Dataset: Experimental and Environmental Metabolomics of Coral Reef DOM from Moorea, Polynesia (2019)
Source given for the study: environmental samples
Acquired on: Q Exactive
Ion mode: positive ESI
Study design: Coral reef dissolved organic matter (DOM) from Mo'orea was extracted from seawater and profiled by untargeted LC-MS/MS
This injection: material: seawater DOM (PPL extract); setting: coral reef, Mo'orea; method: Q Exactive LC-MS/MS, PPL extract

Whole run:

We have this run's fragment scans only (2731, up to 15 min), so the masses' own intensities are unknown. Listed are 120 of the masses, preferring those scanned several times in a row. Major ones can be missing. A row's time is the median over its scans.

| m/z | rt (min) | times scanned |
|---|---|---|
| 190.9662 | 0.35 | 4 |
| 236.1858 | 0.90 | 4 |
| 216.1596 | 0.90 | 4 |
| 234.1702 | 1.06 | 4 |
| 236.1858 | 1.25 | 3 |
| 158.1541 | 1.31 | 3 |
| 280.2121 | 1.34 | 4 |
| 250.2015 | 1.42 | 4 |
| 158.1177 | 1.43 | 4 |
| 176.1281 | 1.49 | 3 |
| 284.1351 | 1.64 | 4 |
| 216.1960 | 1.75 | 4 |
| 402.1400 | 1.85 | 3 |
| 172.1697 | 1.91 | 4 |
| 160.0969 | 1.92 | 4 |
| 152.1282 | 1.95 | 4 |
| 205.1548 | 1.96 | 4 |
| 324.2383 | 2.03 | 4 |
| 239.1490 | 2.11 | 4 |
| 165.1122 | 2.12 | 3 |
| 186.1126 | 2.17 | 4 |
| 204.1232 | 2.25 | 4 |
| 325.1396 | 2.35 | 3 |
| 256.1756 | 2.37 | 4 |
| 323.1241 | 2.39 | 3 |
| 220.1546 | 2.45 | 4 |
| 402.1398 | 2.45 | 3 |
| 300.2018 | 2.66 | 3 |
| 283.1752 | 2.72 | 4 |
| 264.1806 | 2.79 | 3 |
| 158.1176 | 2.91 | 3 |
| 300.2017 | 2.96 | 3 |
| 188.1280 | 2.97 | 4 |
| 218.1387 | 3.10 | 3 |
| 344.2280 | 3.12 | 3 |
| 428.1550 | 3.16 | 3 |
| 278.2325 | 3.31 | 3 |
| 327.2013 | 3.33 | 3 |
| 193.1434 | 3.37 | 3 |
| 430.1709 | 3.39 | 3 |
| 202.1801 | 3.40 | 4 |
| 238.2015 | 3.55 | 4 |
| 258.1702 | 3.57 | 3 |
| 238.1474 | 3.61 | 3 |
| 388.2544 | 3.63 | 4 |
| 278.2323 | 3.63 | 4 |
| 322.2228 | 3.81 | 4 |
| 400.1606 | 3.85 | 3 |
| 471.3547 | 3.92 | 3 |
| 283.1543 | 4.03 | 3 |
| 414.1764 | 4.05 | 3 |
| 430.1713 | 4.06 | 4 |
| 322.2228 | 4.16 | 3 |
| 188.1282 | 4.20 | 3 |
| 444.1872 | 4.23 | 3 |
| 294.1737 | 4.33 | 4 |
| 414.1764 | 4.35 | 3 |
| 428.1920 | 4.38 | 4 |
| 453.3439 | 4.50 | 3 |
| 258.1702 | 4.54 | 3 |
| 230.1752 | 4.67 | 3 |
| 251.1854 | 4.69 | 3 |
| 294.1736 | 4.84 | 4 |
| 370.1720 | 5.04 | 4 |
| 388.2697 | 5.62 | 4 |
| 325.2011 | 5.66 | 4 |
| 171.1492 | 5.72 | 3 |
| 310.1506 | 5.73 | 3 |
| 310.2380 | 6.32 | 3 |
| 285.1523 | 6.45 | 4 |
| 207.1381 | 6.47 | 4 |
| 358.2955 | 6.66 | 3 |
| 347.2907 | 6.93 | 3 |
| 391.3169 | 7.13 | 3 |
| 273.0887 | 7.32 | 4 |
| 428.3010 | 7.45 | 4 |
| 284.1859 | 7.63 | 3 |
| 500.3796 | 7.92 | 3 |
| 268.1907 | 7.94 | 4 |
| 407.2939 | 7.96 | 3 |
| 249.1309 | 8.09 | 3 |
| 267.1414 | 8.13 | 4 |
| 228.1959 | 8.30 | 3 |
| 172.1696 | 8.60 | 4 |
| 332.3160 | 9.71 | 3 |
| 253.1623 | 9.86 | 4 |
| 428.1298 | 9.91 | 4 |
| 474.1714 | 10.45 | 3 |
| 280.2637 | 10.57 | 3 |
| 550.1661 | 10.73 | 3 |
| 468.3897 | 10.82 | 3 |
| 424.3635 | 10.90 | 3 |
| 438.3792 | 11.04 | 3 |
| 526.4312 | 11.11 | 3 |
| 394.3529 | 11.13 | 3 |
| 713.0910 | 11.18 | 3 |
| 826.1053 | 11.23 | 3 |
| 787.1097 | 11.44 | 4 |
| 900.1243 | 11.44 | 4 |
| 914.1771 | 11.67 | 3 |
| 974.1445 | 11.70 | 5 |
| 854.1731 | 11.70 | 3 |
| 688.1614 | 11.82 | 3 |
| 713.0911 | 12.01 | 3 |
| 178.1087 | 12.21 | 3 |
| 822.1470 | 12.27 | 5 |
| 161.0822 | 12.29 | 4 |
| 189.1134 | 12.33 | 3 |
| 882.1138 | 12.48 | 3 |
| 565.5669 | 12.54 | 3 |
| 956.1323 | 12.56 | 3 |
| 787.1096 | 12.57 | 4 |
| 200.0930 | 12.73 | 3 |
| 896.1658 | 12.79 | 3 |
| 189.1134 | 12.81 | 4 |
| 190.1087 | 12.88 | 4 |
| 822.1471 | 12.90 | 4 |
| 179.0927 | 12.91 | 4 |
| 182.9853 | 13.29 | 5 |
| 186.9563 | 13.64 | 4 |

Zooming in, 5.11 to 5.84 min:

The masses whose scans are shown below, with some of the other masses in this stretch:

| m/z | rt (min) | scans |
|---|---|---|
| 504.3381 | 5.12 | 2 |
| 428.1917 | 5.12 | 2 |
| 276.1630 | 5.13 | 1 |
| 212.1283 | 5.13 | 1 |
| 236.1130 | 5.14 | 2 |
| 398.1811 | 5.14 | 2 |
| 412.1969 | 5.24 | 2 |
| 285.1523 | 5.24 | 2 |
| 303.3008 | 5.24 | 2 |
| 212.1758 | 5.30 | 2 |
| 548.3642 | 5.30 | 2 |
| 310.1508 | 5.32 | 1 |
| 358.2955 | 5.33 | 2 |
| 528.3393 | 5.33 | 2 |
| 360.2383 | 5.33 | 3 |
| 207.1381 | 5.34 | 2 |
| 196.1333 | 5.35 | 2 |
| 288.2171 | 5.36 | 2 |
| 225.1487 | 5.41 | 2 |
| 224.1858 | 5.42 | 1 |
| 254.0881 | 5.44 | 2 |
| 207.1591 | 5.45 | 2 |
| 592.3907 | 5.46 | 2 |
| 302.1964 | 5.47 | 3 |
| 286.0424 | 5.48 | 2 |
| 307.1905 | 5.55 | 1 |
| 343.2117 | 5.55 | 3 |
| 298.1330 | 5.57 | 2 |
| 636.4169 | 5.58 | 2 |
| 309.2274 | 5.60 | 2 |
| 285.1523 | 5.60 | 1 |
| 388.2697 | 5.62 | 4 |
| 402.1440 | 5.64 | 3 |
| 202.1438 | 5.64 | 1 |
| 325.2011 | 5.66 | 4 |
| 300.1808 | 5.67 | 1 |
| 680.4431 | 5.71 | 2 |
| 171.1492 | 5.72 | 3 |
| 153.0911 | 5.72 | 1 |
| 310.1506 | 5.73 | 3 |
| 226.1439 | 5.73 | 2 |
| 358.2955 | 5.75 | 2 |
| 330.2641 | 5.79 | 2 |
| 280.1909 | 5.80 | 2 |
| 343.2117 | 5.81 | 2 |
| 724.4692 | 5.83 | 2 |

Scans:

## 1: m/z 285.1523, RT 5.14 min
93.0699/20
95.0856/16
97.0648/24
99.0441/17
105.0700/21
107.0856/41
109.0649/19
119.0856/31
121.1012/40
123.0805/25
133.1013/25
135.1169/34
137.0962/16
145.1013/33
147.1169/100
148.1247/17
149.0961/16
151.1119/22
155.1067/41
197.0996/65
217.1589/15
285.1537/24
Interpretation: Ion formula probably C15H25O3S+.
Annotated peaks:
- 285.1537 = C15H25O3S+ precursor
- 217.1589 = C15H21O+
- 197.0996 = C11H17OS+ (C4H8O2 lost)
- 155.1067 = C9H15O2+ (C6H10OS lost)
- 151.1119 = C10H15O+ (C5H10O2S lost)
- 149.0961 = C10H13O+ (C5H12O2S lost)
- 148.1247 = C11H16+•
- 147.1169 = C11H15+ (C4H10O3S lost)
- 145.1013 = C11H13+
- 137.0962 = C9H13O+ (C6H12O2S lost)
- 135.1169 = C10H15+ (C5H10O3S lost)
- 133.1013 = C10H13+ (C5H12O3S lost)
- 123.0805 = C8H11O+ (C7H14O2S lost)
- 119.0856 = C9H11+ (C6H14O3S lost)
- 109.0649 = C7H9O+ (C8H16O2S lost)
- 107.0856 = C8H11+ (C7H14O3S lost)
- 105.0700 = C8H9+ (C7H16O3S lost)
- 99.0441 = C5H7O2+ (C10H18OS lost)
- 97.0648 = C6H9O+ (C9H16O2S lost)
- 95.0856 = C7H11+ (C8H14O3S lost)
- 93.0699 = C7H9+ (C8H16O3S lost)

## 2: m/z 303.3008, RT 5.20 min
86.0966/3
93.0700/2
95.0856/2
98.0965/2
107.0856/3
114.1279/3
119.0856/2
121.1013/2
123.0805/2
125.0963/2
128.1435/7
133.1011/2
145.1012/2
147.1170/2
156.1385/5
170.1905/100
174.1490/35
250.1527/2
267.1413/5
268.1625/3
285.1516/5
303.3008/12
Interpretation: Ion C17H39N2O2+, likely [M+H]+ of C17H38N2O2; structure open. Class: Organonitrogen compounds.
Possible structures for C17H38N2O2 [M+H]+ (probability):
- CCCCN(CCCC)CC(C)N(CC(C)O)CC(C)O, p=0.11
- CCCCN(CCCC)C(C)CN(CC(C)O)CC(C)O, p=0.03
- CCCCN(CCCC)C(CC)N(CC(C)O)CC(C)O (in silico), p=0.03
- CCCCN(CCCC)CCCN(CC(C)O)CC(C)O, p=0.03
- none of these, p=0.80
Annotated peaks:
- 303.3008 = C17H39N2O2+ precursor
- 174.1490 = C9H20NO2+ (C8H19N lost)
- 170.1905 = C11H24N+ (C6H15NO2 lost)
- 156.1385 = C9H18NO+
- 128.1435 = C8H18N+ (C9H21NO2 lost)

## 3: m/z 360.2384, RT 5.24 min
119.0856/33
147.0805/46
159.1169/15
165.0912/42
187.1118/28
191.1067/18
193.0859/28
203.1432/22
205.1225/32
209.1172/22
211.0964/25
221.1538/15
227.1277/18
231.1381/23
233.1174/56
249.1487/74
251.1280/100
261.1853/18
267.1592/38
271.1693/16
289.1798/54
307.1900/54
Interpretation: Ion C18H34NO6+, likely [M+NH4]+ of C18H30O6; structure open.
Annotated peaks:
- 307.1900 = C18H27O4+ (2 H2O + NH3 lost)
- 289.1798 = C18H25O3+
- 271.1693 = C18H23O2+
- 267.1592 = C15H23O4+
- 261.1853 = C17H25O2+
- 249.1487 = C15H21O3+
- 231.1381 = C15H19O2+
- 227.1277 = C12H19O4+ (C6H15NO2 lost)
- 193.0859 = C11H13O3+
- 191.1067 = C12H15O2+
- 187.1118 = C13H15O+
- 165.0912 = C10H13O2+
- 159.1169 = C12H15+
- 147.0805 = C10H11O+
- 119.0856 = C9H11+

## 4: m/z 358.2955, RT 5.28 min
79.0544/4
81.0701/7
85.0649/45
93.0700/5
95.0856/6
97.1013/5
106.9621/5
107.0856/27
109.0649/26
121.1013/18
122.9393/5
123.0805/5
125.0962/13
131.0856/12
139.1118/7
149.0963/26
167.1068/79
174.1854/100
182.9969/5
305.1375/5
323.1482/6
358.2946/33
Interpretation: Formula candidates: C20H40NO4+, score 0.81. Assuming C20H40NO4+: fragments: 174.1854 C10H24NO+, 167.1068 C10H15O2+, 149.0963 C10H13O+, 139.1118 C9H15O+, 131.0856 C10H11+, 125.0962 C8H13O+, 123.0805 C8H11O+, 109.0649 C7H9O+, 107.0856 C8H11+, 97.1013 C7H13+, 95.0856 C7H11+, 93.0700 C7H9+, 85.0649 C5H9O+, 81.0701 C6H9+, 79.0544 C6H7+.

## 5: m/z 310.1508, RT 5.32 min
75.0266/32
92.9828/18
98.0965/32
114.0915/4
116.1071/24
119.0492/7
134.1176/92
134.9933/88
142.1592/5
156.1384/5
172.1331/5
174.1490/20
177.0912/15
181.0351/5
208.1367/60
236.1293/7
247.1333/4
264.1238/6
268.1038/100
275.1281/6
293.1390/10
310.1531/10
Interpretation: Formula candidates: C13H28NO3S2+, score 0.13. Neutral losses: C3H6 to 268.1038, C6H8O6 to 134.1176. Small ions: 174.1490 C9H20NO2+, 172.1331 C9H18NO2+, 156.1384 C9H18NO+, 134.1176 C6H16NO2+, 116.1071 C6H14NO+, 98.0965 C6H12N+.

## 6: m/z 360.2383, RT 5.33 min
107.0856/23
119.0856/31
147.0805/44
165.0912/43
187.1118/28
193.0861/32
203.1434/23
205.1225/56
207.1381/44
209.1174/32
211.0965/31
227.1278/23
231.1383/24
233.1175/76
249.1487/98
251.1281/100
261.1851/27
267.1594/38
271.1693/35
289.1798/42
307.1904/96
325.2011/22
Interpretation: Ion C18H34NO6+, likely [M+NH4]+ of C18H30O6; structure open.
Annotated peaks:
- 325.2011 = C18H29O5+ (H2O + NH3 lost)
- 307.1904 = C18H27O4+ (2 H2O + NH3 lost)
- 289.1798 = C18H25O3+
- 271.1693 = C18H23O2+
- 267.1594 = C15H23O4+
- 261.1851 = C17H25O2+
- 249.1487 = C15H21O3+
- 231.1383 = C15H19O2+
- 227.1278 = C12H19O4+ (C6H15NO2 lost)
- 193.0861 = C11H13O3+
- 187.1118 = C13H15O+
- 165.0912 = C10H13O2+
- 147.0805 = C10H11O+
- 119.0856 = C9H11+
- 107.0856 = C8H11+

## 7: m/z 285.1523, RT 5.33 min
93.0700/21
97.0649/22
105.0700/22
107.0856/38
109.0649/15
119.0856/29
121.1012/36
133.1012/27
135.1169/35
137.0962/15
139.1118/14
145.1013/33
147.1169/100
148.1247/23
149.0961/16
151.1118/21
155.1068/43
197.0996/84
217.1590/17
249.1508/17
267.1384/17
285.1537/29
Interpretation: Ion formula probably C15H25O3S+.
Annotated peaks:
- 285.1537 = C15H25O3S+ precursor
- 217.1590 = C15H21O+
- 197.0996 = C11H17OS+ (C4H8O2 lost)
- 155.1068 = C9H15O2+ (C6H10OS lost)
- 151.1118 = C10H15O+ (C5H10O2S lost)
- 149.0961 = C10H13O+ (C5H12O2S lost)
- 148.1247 = C11H16+•
- 147.1169 = C11H15+ (C4H10O3S lost)
- 145.1013 = C11H13+
- 139.1118 = C9H15O+ (C6H10O2S lost)
- 137.0962 = C9H13O+ (C6H12O2S lost)
- 135.1169 = C10H15+ (C5H10O3S lost)
- 133.1012 = C10H13+ (C5H12O3S lost)
- 119.0856 = C9H11+ (C6H14O3S lost)
- 109.0649 = C7H9O+ (C8H16O2S lost)
- 107.0856 = C8H11+ (C7H14O3S lost)
- 105.0700 = C8H9+ (C7H16O3S lost)
- 97.0649 = C6H9O+ (C9H16O2S lost)
- 93.0700 = C7H9+ (C8H16O3S lost)

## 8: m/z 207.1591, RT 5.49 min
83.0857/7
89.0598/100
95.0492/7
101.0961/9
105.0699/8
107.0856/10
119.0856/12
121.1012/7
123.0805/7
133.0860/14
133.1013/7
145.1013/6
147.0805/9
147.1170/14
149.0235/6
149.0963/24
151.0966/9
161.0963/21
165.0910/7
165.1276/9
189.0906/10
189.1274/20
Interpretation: [M+H]+ of C10H22O4; a weak lead is Triethylene glycol monobutyl ether, CCCCOCCOCCOCCO or something close to it.
Annotated peaks:
- 151.0966 = C6H15O4+ (C4H8 lost)
- 133.0860 = C6H13O3+ (C4H10O lost)
- 123.0805 = C8H11O+
- 119.0856 = C9H11+
- 107.0856 = C8H11+
- 105.0699 = C8H9+
- 101.0961 = C6H13O+ (C4H10O3 lost)
- 95.0492 = C6H7O+
- 89.0598 = C4H9O2+ (C6H14O2 lost)
- 83.0857 = C6H11+

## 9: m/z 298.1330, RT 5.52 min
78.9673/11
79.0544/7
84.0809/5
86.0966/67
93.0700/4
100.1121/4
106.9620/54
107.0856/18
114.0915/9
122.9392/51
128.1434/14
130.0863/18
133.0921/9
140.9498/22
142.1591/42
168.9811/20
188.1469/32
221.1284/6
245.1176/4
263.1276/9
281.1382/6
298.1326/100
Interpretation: Small ions: 142.1591 C9H20N+, 130.0863 C6H12NO2+, 128.1434 C8H18N+, 114.0915 C6H12NO+, 107.0856 C8H11+, 100.1121 C6H14N+, 93.0700 C7H9+, 86.0966 C5H12N+, 84.0809 C5H10N+, 79.0544 C6H7+.

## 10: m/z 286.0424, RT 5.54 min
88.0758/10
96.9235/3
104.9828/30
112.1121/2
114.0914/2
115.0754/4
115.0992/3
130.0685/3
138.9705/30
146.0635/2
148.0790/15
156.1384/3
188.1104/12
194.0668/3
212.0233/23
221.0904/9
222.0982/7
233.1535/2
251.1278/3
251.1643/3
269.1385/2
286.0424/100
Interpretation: Unknown.

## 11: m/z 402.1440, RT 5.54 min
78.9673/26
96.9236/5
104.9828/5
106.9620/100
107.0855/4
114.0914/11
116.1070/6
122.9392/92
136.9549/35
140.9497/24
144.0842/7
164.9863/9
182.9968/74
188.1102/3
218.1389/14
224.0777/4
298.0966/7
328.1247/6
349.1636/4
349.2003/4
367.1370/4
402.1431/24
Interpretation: Small ions: 116.1070 C6H14NO+, 114.0914 C6H12NO+.

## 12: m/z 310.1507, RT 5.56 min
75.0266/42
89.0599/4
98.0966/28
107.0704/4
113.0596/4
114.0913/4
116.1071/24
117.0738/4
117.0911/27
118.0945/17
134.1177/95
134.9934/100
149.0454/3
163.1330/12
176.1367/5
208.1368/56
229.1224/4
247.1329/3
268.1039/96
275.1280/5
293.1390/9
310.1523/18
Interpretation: Formula candidates: C13H28NO3S2+, score 0.14. Neutral losses: C3H6 to 268.1039, C6H8O6 to 134.1177. Small ions: 163.1330 C8H19O3+, 134.1177 C6H16NO2+, 117.0911 C6H13O2+, 116.1071 C6H14NO+, 98.0966 C6H12N+.

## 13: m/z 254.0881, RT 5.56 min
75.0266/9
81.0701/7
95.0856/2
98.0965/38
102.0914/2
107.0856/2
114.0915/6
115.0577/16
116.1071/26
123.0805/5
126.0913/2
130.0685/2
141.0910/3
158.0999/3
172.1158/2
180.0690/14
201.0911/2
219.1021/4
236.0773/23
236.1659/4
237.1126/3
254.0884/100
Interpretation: Formula candidates: C9H20NO3S2+, score 0.29. Neutral losses: H2O to 236.0773. Small ions: 123.0805 C8H11O+.

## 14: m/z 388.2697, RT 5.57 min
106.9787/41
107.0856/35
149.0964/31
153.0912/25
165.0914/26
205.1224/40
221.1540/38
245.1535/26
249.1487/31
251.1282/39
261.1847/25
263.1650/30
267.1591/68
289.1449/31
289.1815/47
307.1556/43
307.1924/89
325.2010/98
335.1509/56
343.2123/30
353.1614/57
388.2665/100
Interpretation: Neutral losses: C2H7N to 343.2123. Small ions: 165.0914 C10H13O2+, 153.0912 C9H13O2+, 149.0964 C10H13O+, 107.0856 C8H11+.

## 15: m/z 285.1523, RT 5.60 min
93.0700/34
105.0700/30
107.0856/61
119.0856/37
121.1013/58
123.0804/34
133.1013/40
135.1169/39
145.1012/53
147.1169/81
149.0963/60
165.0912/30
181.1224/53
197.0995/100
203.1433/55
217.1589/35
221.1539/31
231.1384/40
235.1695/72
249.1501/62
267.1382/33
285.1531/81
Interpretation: Ion formula probably C15H25O3S+.
Annotated peaks:
- 285.1531 = C15H25O3S+ precursor
- 235.1695 = C15H23O2+ (H2OS lost)
- 231.1384 = C15H19O2+
- 221.1539 = C14H21O2+ (CH4OS lost)
- 217.1589 = C15H21O+
- 203.1433 = C14H19O+
- 197.0995 = C11H17OS+ (C4H8O2 lost)
- 181.1224 = C11H17O2+ (C4H8OS lost)
- 165.0912 = C10H13O2+ (C5H12OS lost)
- 149.0963 = C10H13O+ (C5H12O2S lost)
- 147.1169 = C11H15+ (C4H10O3S lost)
- 145.1012 = C11H13+
- 135.1169 = C10H15+ (C5H10O3S lost)
- 133.1013 = C10H13+ (C5H12O3S lost)
- 123.0804 = C8H11O+ (C7H14O2S lost)
- 119.0856 = C9H11+ (C6H14O3S lost)
- 107.0856 = C8H11+ (C7H14O3S lost)
- 105.0700 = C8H9+ (C7H16O3S lost)
- 93.0700 = C7H9+ (C8H16O3S lost)

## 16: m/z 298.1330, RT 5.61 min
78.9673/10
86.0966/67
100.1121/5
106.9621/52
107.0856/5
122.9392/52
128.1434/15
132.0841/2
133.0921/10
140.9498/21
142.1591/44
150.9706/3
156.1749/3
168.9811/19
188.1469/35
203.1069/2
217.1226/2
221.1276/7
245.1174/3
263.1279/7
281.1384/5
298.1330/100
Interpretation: Small ions: 156.1749 C10H22N+, 142.1591 C9H20N+, 128.1434 C8H18N+, 107.0856 C8H11+, 100.1121 C6H14N+, 86.0966 C5H12N+.

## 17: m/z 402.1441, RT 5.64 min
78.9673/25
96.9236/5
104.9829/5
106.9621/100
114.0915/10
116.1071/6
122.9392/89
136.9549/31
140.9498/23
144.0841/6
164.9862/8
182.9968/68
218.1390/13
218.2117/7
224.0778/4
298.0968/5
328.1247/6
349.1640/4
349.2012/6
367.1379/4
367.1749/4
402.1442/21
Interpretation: Small ions: 116.1071 C6H14NO+, 114.0915 C6H12NO+.

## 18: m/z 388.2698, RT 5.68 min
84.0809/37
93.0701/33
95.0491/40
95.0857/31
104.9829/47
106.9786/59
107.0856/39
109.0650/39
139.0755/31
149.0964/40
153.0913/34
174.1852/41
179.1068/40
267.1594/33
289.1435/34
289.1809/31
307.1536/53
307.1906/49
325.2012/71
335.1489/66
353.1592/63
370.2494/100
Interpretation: Composition C20H38NO6+; not identified further. This scan alone may not settle the call.
Annotated peaks:
- 325.2012 = C18H29O5+
- 307.1906 = C18H27O4+
- 289.1809 = C18H25O3+
- 179.1068 = C11H15O2+
- 174.1852 = C10H24NO+
- 153.0913 = C9H13O2+
- 149.0964 = C10H13O+
- 139.0755 = C8H11O2+
- 109.0650 = C7H9O+
- 107.0856 = C8H11+
- 104.9829 = C2HO5+
- 95.0857 = C7H11+
- 95.0491 = C6H7O+
- 93.0701 = C7H9+

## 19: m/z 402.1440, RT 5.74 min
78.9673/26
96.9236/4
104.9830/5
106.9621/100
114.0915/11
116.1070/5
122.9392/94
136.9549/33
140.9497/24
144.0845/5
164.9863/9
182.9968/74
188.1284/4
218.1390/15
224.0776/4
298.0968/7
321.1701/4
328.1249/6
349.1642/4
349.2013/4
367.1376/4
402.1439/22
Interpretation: Small ions: 116.1070 C6H14NO+, 114.0915 C6H12NO+.

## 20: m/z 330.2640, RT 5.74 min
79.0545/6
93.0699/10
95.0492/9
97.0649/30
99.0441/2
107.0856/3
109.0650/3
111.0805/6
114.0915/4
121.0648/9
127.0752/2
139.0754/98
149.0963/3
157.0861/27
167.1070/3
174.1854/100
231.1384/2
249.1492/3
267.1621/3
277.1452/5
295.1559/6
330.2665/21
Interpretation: Ion formula probably C18H36NO4+.
Annotated peaks:
- 330.2665 = C18H36NO4+ precursor
- 174.1854 = C10H24NO+ (C8H12O3 lost)
- 157.0861 = C8H13O3+ (C10H23NO lost)
- 139.0754 = C8H11O2+
- 121.0648 = C8H9O+
- 111.0805 = C7H11O+
- 97.0649 = C6H9O+
- 95.0492 = C6H7O+
- 93.0699 = C7H9+
- 79.0545 = C6H7+

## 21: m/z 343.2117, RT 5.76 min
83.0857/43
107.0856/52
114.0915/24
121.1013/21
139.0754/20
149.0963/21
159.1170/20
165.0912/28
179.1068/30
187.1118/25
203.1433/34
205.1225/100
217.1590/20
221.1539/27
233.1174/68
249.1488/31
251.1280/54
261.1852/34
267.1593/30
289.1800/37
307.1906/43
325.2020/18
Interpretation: Ion formula probably C18H31O6+.
Annotated peaks:
- 325.2020 = C18H29O5+ (H2O lost)
- 307.1906 = C18H27O4+ (2 H2O lost)
- 289.1800 = C18H25O3+ (3 H2O lost)
- 267.1593 = C15H23O4+ (C3H8O2 lost)
- 261.1852 = C17H25O2+
- 249.1488 = C15H21O3+
- 221.1539 = C14H21O2+ (C4H10O4 lost)
- 217.1590 = C15H21O+
- 187.1118 = C13H15O+
- 179.1068 = C11H15O2+ (C7H16O4 lost)
- 165.0912 = C10H13O2+ (C8H18O4 lost)
- 159.1170 = C12H15+
- 149.0963 = C10H13O+ (C8H18O5 lost)
- 139.0754 = C8H11O2+
- 107.0856 = C8H11+
- 83.0857 = C6H11+

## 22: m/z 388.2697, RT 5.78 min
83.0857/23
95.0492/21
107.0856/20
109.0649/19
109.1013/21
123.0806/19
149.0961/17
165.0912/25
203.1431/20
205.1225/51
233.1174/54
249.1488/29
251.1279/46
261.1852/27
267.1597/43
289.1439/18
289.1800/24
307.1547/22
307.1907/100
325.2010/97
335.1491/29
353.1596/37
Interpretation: Ion formula probably C20H38NO6+.
Annotated peaks:
- 325.2010 = C18H29O5+
- 307.1907 = C18H27O4+
- 289.1800 = C18H25O3+
- 261.1852 = C17H25O2+
- 205.1225 = C13H17O2+
- 203.1431 = C14H19O+
- 165.0912 = C10H13O2+
- 149.0961 = C10H13O+
- 123.0806 = C8H11O+
- 109.1013 = C8H13+
- 109.0649 = C7H9O+
- 107.0856 = C8H11+
- 95.0492 = C6H7O+
- 83.0857 = C6H11+

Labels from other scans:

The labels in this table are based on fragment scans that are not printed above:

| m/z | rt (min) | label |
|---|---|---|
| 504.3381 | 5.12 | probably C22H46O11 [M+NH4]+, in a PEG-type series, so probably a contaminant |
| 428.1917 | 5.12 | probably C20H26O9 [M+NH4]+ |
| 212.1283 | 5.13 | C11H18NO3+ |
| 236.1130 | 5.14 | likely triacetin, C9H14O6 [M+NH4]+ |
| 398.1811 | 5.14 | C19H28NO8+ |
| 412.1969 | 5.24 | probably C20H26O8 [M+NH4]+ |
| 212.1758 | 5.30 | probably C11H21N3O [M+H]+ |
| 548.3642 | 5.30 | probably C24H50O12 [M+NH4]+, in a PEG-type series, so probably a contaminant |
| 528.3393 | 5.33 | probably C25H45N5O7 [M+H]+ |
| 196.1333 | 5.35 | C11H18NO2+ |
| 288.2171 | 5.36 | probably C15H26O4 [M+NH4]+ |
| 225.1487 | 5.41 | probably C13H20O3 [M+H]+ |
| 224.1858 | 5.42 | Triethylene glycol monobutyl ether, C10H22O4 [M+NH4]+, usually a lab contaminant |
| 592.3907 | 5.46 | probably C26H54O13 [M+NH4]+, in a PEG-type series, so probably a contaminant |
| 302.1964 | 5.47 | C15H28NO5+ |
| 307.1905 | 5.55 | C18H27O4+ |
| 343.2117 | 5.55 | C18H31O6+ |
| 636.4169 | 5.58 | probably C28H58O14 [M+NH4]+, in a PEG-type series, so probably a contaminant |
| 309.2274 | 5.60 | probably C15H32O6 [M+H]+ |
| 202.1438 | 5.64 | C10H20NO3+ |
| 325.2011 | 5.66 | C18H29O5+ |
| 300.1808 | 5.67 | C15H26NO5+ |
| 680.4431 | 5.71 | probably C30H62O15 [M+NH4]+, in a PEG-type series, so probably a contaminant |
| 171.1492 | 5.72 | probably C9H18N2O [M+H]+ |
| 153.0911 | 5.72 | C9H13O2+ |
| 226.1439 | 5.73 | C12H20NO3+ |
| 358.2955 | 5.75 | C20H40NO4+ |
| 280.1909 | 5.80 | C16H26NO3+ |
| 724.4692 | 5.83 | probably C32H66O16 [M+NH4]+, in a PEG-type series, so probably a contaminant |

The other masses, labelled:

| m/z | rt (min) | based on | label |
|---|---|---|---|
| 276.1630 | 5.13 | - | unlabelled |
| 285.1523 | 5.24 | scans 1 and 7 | tentatively C15H25O3S+ |
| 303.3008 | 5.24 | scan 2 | probably C17H38N2O2 [M+H]+ |
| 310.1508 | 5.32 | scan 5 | unlabelled |
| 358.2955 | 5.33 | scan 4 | unlabelled |
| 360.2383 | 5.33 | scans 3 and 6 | probably C18H30O6 [M+NH4]+ |
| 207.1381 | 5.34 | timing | probably [M+H-H2O]+ of the molecule that gives 225.1487 (C13H20O3) |
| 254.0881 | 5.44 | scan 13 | unlabelled |
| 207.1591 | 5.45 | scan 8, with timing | probably [M+H]+ of the molecule that gives 224.1858 (Triethylene glycol monobutyl ether), usually a lab contaminant |
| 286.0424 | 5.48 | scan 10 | unlabelled |
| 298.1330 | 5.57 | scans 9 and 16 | unlabelled |
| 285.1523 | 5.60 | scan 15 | tentatively C15H25O3S+ |
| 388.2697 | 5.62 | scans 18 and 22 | probably C20H38NO6+ |
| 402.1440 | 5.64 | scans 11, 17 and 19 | unlabelled |
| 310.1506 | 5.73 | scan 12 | unlabelled |
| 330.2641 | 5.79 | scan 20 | tentatively C18H36NO4+ |
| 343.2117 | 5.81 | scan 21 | tentatively C18H31O6+ |

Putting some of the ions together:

- At 5.41 min, 2 masses probably come from one molecule, C13H20O3: 225.1487 [M+H]+ and 207.1381 [M+H-H2O]+.
- At 5.42 min, 2 masses probably come from one molecule, Triethylene glycol monobutyl ether (C10H22O4), usually a lab contaminant: 224.1858 [M+NH4]+ and 207.1591 [M+H]+.